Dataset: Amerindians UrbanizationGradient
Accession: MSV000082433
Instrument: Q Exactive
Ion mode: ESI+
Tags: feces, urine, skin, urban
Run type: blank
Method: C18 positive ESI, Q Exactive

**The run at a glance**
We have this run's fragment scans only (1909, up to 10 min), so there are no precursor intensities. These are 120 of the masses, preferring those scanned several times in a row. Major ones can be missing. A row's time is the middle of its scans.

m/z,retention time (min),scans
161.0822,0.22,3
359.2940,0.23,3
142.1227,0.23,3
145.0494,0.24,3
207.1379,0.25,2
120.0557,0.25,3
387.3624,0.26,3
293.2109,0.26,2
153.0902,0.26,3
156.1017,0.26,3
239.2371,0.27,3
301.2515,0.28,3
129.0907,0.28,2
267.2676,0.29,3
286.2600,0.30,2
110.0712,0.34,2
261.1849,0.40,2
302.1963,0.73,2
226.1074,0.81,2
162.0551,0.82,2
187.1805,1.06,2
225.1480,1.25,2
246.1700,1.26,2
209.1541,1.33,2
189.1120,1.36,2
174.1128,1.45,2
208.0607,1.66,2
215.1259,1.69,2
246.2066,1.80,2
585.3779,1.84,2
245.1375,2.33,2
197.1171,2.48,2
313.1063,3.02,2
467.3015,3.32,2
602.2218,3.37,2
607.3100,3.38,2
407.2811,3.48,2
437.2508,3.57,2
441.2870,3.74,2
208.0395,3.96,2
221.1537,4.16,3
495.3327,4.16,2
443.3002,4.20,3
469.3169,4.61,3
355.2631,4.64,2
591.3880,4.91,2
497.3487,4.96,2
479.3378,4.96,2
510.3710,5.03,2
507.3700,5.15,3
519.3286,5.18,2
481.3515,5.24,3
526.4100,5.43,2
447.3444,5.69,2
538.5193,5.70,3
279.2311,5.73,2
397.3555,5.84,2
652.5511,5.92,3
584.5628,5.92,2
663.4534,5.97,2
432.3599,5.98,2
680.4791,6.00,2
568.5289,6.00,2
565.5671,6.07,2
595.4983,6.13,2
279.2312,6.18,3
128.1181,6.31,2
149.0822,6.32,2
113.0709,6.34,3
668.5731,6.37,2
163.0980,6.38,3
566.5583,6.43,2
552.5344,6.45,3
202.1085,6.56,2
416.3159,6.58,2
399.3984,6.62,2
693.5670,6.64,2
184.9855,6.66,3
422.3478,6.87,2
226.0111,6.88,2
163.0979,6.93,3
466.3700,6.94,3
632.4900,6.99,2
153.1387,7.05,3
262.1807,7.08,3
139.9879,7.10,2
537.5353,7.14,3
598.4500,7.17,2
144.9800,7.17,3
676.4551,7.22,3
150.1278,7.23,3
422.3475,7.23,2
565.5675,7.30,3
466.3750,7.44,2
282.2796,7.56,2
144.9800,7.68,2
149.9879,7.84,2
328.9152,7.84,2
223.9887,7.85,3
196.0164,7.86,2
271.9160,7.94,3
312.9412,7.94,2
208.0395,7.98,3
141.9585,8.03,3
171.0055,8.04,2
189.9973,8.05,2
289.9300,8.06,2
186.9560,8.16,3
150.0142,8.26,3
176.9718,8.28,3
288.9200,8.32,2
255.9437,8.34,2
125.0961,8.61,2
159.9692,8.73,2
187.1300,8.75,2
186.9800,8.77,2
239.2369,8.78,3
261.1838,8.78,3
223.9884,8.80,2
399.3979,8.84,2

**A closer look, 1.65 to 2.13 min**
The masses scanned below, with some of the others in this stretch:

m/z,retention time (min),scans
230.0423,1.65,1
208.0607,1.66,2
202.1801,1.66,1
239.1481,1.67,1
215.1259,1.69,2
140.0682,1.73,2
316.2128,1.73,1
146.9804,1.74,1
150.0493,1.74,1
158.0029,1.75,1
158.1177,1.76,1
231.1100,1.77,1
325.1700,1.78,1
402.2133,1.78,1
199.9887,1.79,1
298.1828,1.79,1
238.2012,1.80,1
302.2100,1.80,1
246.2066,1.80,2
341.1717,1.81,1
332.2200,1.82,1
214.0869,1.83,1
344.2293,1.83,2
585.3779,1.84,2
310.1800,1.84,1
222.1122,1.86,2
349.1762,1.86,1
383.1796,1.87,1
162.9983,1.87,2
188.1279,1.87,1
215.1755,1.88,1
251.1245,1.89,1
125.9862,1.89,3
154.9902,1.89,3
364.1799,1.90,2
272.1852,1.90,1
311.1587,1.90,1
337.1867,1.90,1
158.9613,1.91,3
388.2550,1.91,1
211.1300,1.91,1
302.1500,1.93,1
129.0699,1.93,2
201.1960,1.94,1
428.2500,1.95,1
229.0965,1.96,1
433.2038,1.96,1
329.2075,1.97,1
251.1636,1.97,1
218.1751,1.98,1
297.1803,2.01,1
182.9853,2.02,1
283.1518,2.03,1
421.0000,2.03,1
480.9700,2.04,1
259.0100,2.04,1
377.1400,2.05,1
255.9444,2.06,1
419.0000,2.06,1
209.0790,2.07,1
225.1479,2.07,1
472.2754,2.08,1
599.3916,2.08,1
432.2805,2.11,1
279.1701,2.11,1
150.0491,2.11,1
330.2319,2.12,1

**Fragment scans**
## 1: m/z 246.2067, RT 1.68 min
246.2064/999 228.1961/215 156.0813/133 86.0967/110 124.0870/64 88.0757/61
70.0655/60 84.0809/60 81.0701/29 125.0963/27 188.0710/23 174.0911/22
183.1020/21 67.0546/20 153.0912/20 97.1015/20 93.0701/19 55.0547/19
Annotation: Likely formula C13H27NO3 ([M+H]+, ion C13H28NO3+). A better scan would help confirm this.
Fragment ions:
m/z 55.0547 C4H7+ (loss of C9H21NO3)
m/z 67.0546 C5H7+
m/z 70.0655 C4H8N+ (loss of C9H20O3)
m/z 81.0701 C6H9+
m/z 84.0809 C5H10N+ (loss of C8H18O3)
m/z 86.0967 C5H12N+ (loss of C8H16O3)
m/z 88.0757 C4H10NO+ (loss of C9H18O2)
m/z 93.0701 C7H9+
m/z 97.1015 C7H13+ (loss of C6H15NO3)
m/z 125.0963 C8H13O+
m/z 228.1961 C13H26NO2+ (loss of H2O)
m/z 246.2064 C13H28NO3+ (precursor)

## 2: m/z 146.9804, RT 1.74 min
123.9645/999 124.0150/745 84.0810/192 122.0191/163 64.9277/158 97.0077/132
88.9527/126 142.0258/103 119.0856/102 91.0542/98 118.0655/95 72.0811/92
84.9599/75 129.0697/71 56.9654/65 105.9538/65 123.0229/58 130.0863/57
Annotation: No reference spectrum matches. No confident formula.

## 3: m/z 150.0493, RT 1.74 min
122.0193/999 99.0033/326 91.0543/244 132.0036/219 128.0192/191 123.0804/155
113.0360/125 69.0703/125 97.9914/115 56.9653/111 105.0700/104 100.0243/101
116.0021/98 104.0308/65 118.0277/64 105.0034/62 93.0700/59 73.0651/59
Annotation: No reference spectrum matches. No confident formula. Mass differences fit C2H4 to 122.0193. Small ions: 105.0700 C8H9+, 91.0543 C7H7+. Commonly read as 91.0543 (benzyl or tropylium), though other structures fit.

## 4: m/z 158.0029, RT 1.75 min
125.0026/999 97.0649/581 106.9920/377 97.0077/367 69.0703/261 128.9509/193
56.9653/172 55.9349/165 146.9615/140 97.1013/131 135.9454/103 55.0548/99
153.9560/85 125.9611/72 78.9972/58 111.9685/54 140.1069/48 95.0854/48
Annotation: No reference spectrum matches. No confident formula.

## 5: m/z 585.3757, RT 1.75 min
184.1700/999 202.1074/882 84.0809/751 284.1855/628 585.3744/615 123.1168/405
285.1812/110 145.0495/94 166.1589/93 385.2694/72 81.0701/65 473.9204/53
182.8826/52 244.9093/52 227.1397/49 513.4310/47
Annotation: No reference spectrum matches. No confident formula. Small ions: 166.1589 C11H20N+, 123.1168 C9H15+, 84.0809 C5H10N+, 81.0701 C6H9+. Commonly read as 84.0809 (lysine or pipecolate immonium), though other structures fit.

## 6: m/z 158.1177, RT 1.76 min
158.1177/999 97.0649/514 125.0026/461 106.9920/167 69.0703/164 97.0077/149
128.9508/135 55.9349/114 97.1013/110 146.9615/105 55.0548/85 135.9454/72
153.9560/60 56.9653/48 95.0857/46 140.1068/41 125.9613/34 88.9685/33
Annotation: The ion is C8H16NO2+. A better scan would help confirm this.

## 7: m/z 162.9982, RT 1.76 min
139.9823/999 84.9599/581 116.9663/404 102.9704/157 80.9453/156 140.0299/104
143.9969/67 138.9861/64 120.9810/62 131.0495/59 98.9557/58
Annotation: Reads as inorganic or metal-containing ion. A better scan would help confirm this.

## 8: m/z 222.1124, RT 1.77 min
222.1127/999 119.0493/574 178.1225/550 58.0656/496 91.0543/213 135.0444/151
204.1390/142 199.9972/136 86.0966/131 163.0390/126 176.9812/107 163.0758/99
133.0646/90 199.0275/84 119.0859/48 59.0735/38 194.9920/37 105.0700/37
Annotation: Best ion formula, uncertain: C12H16NO3+.
Fragment ions:
m/z 58.0656 C3H8N+ (loss of C9H8O3)
m/z 86.0966 C5H12N+ (loss of C7H4O3)
m/z 91.0543 C7H7+ (loss of C5H9NO3)
m/z 105.0700 C8H9+ (loss of C4H7NO3)
m/z 119.0493 C8H7O+ (loss of C4H9NO2)
m/z 119.0859 C9H11+ (loss of C3H5NO3)
m/z 133.0646 C9H9O+ (loss of C3H7NO2)
m/z 135.0444 C8H7O2+ (loss of C4H9NO)
m/z 163.0390 C9H7O3+ (loss of C3H9N)
m/z 163.0758 C10H11O2+ (loss of C2H5NO)
m/z 178.1225 C11H16NO+ (loss of CO2)
m/z 222.1127 C12H16NO3+ (precursor)

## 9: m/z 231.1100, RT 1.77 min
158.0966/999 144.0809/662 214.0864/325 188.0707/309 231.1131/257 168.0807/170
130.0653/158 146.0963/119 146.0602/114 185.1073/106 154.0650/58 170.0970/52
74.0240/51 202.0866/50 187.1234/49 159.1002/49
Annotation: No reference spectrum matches. No confident formula. Small ions: 170.0970 C12H12N+, 146.0963 C10H12N+, 74.0240 C2H4NO2+.

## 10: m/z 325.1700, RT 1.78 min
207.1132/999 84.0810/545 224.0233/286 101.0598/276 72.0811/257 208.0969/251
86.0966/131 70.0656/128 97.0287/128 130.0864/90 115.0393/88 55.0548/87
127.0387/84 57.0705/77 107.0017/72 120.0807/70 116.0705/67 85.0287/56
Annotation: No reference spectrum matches. No confident formula. Small ions: 120.0807 C8H10N+, 116.0705 C5H10NO2+, 115.0393 C5H7O3+, 97.0287 C5H5O2+, 86.0966 C5H12N+, 85.0287 C4H5O2+, 84.0810 C5H10N+, 72.0811 C4H10N+, 70.0656 C4H8N+, 57.0705 C4H9+, 55.0548 C4H7+. Commonly read as 84.0810 (lysine or pipecolate immonium), though other structures fit.

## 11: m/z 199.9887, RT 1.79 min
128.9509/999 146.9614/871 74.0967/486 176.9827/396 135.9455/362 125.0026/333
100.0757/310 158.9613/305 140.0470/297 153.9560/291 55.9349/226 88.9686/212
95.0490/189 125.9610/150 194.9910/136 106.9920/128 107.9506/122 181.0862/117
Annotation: Reads as inorganic or metal-containing ion.

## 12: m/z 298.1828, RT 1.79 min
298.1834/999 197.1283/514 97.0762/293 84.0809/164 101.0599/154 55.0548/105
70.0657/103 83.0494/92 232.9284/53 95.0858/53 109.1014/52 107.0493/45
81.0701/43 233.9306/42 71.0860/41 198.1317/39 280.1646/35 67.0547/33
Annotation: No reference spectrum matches. No confident formula. Small ions: 109.1014 C8H13+, 97.0762 C5H9N2+, 95.0858 C7H11+, 84.0809 C5H10N+, 81.0701 C6H9+, 71.0860 C5H11+, 70.0657 C4H8N+, 67.0547 C5H7+, 55.0548 C4H7+. Commonly read as 84.0809 (lysine or pipecolate immonium), 70.0657 (proline immonium), though other structures fit.

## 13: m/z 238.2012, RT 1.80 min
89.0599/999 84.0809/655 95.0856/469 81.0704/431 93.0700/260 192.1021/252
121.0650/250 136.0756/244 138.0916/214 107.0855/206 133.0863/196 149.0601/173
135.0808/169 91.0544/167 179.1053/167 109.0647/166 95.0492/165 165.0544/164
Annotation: Best ion formula, uncertain: C11H28NO4+. Class: Organooxygen compounds. A better scan would help confirm this.
Fragment ions:
m/z 81.0704 C6H9+
m/z 89.0599 C4H9O2+
m/z 91.0544 C7H7+
m/z 93.0700 C7H9+
m/z 95.0492 C6H7O+
m/z 95.0856 C7H11+
m/z 107.0855 C8H11+
m/z 109.0647 C7H9O+

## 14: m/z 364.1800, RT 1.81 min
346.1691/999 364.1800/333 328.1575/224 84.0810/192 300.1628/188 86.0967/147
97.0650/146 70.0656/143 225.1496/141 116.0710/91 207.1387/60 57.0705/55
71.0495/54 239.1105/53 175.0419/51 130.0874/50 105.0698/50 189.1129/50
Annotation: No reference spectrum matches. Candidate ion formulas, none certain: C16H30NO6S+, score 0.35. Mass differences fit H2O to 346.1691, CH2O2 + H2O to 300.1628. Small ions: 116.0710 C5H10NO2+, 105.0698 C8H9+, 86.0967 C5H12N+, 84.0810 C5H10N+, 71.0495 C4H7O+, 70.0656 C4H8N+, 57.0705 C4H9+. Commonly read as 84.0810 (lysine or pipecolate immonium), though other structures fit.

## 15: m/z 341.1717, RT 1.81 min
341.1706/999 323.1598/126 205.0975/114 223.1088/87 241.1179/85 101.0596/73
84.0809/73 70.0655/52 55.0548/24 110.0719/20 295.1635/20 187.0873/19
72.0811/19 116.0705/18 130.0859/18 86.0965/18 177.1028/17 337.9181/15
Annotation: Likely formula C16H24N2O6 ([M+H]+, ion C16H25N2O6+).
Fragment ions:
m/z 55.0548 C4H7+
m/z 70.0655 C4H8N+
m/z 72.0811 C4H10N+
m/z 84.0809 C5H10N+
m/z 86.0965 C5H12N+
m/z 101.0596 C5H9O2+
m/z 116.0705 C5H10NO2+
m/z 130.0859 C6H12NO2+
m/z 177.1028 C10H13N2O+ (loss of C6H12O5)
m/z 187.0873 C11H11N2O+
m/z 205.0975 C11H13N2O2+ (loss of C5H12O4)
m/z 223.1088 C11H15N2O3+ (loss of C5H10O3)
m/z 241.1179 C11H17N2O4+ (loss of C5H8O2)
m/z 323.1598 C16H23N2O5+ (loss of H2O)
m/z 341.1706 C16H25N2O6+ (precursor)

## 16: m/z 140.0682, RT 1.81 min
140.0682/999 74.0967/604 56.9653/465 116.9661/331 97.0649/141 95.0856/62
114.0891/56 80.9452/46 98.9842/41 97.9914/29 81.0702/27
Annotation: Best ion formula, uncertain: C5H11NNaO2+. The call may need more than this one scan. Much of the strong signal is not assigned to this ion.

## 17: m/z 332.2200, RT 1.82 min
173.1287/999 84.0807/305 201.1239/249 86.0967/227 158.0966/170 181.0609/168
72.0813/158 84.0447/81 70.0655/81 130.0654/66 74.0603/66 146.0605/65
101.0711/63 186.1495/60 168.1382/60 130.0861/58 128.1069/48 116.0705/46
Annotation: Best ion formula, uncertain: C15H30N3O5+. A better scan would help confirm this.
Fragment ions:
m/z 70.0655 C4H8N+
m/z 72.0813 C4H10N+
m/z 74.0603 C3H8NO+
m/z 84.0447 C4H6NO+
m/z 84.0807 C5H10N+
m/z 86.0967 C5H12N+
m/z 101.0711 C4H9N2O+
m/z 116.0705 C5H10NO2+
m/z 128.1069 C7H14NO+
m/z 130.0654 C9H8N+
m/z 130.0861 C6H12NO2+
m/z 146.0605 C9H8NO+
m/z 158.0966 C11H12N+
m/z 168.1382 C10H18NO+ (loss of C5H12N2O4)
m/z 173.1287 C8H17N2O2+ (loss of C7H13NO3)
m/z 181.0609 C8H9N2O3+
m/z 186.1495 C10H20NO2+ (loss of C5H10N2O3)
m/z 201.1239 C9H17N2O3+ (loss of C6H13NO2)

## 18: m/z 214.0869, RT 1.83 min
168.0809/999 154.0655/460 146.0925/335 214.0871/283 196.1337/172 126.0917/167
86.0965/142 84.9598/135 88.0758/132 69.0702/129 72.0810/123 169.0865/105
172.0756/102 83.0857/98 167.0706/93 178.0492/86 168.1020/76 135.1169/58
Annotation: The ion is C13H12NO2+. A better scan would help confirm this.
Fragment ions:
m/z 154.0655 C11H8N+ (loss of C2H4O2)
m/z 168.0809 C12H10N+ (loss of CH2O2)
m/z 172.0756 C11H10NO+ (loss of C2H2O)
m/z 214.0871 C13H12NO2+ (precursor)

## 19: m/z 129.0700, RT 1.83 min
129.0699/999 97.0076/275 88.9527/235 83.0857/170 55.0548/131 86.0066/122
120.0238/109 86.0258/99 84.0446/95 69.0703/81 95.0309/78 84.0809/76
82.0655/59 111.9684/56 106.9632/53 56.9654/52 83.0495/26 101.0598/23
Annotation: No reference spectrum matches. No confident formula. Small ions: 55.0548 C4H7+.

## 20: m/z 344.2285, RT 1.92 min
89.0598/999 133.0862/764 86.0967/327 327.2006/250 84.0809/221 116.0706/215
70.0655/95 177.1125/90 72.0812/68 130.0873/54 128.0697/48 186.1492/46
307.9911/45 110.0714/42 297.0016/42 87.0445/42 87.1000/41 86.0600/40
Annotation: The ion is C14H34NO8+. Class: Organooxygen compounds.
Fragment ions:
m/z 87.0445 C4H7O2+
m/z 89.0598 C4H9O2+
m/z 133.0862 C6H13O3+
m/z 177.1125 C8H17O4+
m/z 186.1492 C10H20NO2+
m/z 327.2006 C14H31O8+ (loss of NH3)

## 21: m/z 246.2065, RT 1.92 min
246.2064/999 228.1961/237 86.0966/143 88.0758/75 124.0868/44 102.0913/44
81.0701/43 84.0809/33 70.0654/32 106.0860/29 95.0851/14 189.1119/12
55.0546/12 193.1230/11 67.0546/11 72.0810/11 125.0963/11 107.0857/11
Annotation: Best ion formula, uncertain: C13H28NO3+. A better scan would help confirm this.
Fragment ions:
m/z 55.0546 C4H7+ (loss of C9H21NO3)
m/z 67.0546 C5H7+
m/z 70.0654 C4H8N+ (loss of C9H20O3)
m/z 72.0810 C4H10N+ (loss of C9H18O3)
m/z 81.0701 C6H9+
m/z 84.0809 C5H10N+ (loss of C8H18O3)
m/z 86.0966 C5H12N+ (loss of C8H16O3)
m/z 88.0758 C4H10NO+ (loss of C9H18O2)
m/z 95.0851 C7H11+
m/z 102.0913 C5H12NO+ (loss of C8H16O2)
m/z 106.0860 C4H12NO2+ (loss of C9H16O)
m/z 107.0857 C8H11+
m/z 125.0963 C8H13O+
m/z 228.1961 C13H26NO2+ (loss of H2O)
m/z 246.2064 C13H28NO3+ (precursor)

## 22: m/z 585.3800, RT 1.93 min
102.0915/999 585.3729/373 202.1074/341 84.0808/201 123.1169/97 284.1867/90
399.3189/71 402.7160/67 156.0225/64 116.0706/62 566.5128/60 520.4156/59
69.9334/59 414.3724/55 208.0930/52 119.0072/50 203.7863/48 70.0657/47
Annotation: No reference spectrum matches. No confident formula. Small ions: 123.1169 C9H15+, 116.0706 C5H10NO2+, 84.0808 C5H10N+. Commonly read as 84.0808 (lysine or pipecolate immonium), though other structures fit.

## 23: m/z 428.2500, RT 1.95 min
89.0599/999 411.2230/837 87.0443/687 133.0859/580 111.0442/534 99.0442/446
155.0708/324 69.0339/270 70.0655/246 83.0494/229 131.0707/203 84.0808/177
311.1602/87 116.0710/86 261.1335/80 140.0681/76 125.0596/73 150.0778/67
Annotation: The ion is C18H38NO10+.
Fragment ions:
m/z 69.0339 C4H5O+
m/z 83.0494 C5H7O+
m/z 87.0443 C4H7O2+
m/z 89.0599 C4H9O2+
m/z 99.0442 C5H7O2+
m/z 111.0442 C6H7O2+
m/z 125.0596 C7H9O2+
m/z 131.0707 C6H11O3+
m/z 133.0859 C6H13O3+
m/z 155.0708 C8H11O3+
m/z 411.2230 C18H35O10+ (loss of NH3)

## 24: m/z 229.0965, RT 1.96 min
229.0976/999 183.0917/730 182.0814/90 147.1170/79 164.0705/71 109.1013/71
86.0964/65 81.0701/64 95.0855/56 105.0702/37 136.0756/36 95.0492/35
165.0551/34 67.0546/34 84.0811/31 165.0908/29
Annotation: Best ion formula, uncertain: C13H13N2O2+.
Fragment ions:
m/z 67.0546 C5H7+ (loss of C8H6N2O2)
m/z 81.0701 C6H9+ (loss of C7H4N2O2)
m/z 95.0492 C6H7O+ (loss of C7H6N2O)
m/z 105.0702 C8H9+ (loss of C5H4N2O2)
m/z 136.0756 C8H10NO+ (loss of C5H3NO)
m/z 164.0705 C9H10NO2+ (loss of C4H3N)
m/z 183.0917 C12H11N2+ (loss of CH2O2)
m/z 229.0976 C13H13N2O2+ (precursor)

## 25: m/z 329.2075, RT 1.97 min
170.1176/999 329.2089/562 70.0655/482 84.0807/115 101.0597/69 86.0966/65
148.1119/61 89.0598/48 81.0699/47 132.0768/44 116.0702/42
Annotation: Likely formula C16H28N2O5 ([M+H]+, ion C16H29N2O5+). Class: Carboxylic acids and derivatives.
Fragment ions:
m/z 70.0655 C4H8N+
m/z 81.0699 C6H9+
m/z 84.0807 C5H10N+
m/z 86.0966 C5H12N+
m/z 89.0598 C4H9O2+
m/z 101.0597 C5H9O2+
m/z 116.0702 C5H10NO2+
m/z 148.1119 C10H14N+ (loss of C6H15NO5)
m/z 170.1176 C9H16NO2+ (loss of C7H13NO3)
m/z 329.2089 C16H29N2O5+ (precursor)

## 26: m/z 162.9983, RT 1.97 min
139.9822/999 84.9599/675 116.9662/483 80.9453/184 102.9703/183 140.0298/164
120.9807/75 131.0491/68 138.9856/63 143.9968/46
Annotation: Reads as inorganic or metal-containing ion. A better scan would help confirm this.

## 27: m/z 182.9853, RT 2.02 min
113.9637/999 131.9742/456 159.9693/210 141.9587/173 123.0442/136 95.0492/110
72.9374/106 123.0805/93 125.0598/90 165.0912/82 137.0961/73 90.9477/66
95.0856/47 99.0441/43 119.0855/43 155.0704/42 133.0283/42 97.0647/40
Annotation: Probably not a sample metabolite as such: iron adduct ion, FeC5H7N2O2+. A better scan would help confirm this.

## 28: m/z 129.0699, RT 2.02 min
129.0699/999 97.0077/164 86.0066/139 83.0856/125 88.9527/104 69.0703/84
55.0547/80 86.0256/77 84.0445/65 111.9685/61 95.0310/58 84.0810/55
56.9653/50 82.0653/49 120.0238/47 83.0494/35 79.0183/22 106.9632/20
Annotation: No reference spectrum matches. No confident formula. Small ions: 55.0547 C4H7+.

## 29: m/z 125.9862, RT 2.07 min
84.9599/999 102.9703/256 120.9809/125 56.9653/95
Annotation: Probably not a sample metabolite as such: calcium adduct ion, CaC3H4NO2+.

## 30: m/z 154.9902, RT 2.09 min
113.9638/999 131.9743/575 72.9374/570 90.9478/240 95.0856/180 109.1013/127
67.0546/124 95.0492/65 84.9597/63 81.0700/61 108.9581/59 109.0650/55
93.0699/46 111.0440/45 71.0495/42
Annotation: Reads as inorganic or metal-containing ion.

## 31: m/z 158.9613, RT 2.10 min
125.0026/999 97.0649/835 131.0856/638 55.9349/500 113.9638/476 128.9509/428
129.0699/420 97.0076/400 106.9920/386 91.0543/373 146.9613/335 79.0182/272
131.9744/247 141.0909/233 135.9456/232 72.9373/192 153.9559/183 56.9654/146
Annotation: Reads as salt cluster ion.

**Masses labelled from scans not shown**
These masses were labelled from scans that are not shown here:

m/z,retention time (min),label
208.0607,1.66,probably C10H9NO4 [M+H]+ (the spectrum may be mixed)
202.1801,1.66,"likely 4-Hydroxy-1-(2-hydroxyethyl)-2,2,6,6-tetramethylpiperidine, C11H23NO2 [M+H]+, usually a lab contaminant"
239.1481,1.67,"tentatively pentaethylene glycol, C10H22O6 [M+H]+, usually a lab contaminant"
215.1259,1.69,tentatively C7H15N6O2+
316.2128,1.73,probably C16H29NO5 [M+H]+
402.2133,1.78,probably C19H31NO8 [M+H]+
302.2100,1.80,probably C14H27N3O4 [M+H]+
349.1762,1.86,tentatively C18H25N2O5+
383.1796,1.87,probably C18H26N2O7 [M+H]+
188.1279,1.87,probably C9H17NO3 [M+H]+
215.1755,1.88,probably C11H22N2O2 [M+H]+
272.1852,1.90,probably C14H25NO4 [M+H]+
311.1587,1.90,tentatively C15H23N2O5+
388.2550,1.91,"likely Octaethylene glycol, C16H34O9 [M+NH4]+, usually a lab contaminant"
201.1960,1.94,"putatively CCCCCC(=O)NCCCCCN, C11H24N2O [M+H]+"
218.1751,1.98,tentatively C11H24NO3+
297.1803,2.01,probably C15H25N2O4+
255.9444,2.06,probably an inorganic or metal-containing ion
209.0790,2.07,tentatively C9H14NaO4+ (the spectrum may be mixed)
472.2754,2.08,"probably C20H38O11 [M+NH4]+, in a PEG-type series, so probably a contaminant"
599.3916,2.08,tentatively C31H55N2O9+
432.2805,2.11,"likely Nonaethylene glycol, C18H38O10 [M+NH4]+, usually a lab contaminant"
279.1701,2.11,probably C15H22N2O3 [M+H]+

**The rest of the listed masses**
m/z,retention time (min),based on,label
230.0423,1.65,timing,probably [M+Na]+ of the molecule that gives 208.0607 (C10H9NO4)
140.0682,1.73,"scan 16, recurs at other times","tentatively C5H11NNaO2+ (the spectrum may be mixed) (perhaps background, or a peak's tail)"
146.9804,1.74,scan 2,not assigned
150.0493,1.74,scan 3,not assigned
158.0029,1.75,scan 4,not assigned
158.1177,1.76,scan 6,probably C8H16NO2+
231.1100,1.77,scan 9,not assigned
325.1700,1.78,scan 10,not assigned
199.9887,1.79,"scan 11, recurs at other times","probably an inorganic or metal-containing ion (perhaps background, or a peak's tail)"
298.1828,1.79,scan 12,not assigned
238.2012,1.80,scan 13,tentatively C11H28NO4+
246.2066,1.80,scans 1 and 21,probably C13H27NO3 [M+H]+
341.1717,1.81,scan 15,probably C16H24N2O6 [M+H]+
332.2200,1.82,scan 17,tentatively C15H30N3O5+
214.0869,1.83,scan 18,probably C13H12NO2+
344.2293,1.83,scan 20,C14H34NO8+
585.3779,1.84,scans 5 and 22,not assigned
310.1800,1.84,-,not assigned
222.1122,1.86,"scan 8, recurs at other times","tentatively C12H16NO3+ (perhaps background, or a peak's tail)"
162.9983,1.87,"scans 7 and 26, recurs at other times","probably an inorganic or metal-containing ion (perhaps background, or a peak's tail)"
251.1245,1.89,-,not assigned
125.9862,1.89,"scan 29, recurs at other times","probably a calcium adduct ion (perhaps background, or a peak's tail)"
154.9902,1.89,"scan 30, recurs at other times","probably an inorganic or metal-containing ion (perhaps background, or a peak's tail)"
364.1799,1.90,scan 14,not assigned
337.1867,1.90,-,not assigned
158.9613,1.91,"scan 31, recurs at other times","probably a salt cluster ion (perhaps background, or a peak's tail)"
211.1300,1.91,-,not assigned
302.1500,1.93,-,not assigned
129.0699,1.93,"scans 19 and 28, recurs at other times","not assigned (perhaps background, or a peak's tail)"
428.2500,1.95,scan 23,"C18H38NO10+, in a PEG-type series, so probably a contaminant"
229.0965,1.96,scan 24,tentatively C13H13N2O2+
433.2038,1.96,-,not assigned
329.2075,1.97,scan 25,probably C16H28N2O5 [M+H]+
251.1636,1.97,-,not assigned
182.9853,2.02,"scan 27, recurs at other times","probably an iron adduct ion (perhaps background, or a peak's tail)"
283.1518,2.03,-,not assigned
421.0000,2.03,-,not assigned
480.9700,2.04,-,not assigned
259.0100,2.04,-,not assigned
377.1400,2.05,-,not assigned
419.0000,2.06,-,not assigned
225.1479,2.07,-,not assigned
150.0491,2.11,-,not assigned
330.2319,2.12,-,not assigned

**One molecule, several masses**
- At 1.66 min, 2 masses probably come from one molecule, C10H9NO4: 208.0607 [M+H]+ and 230.0423 [M+Na]+.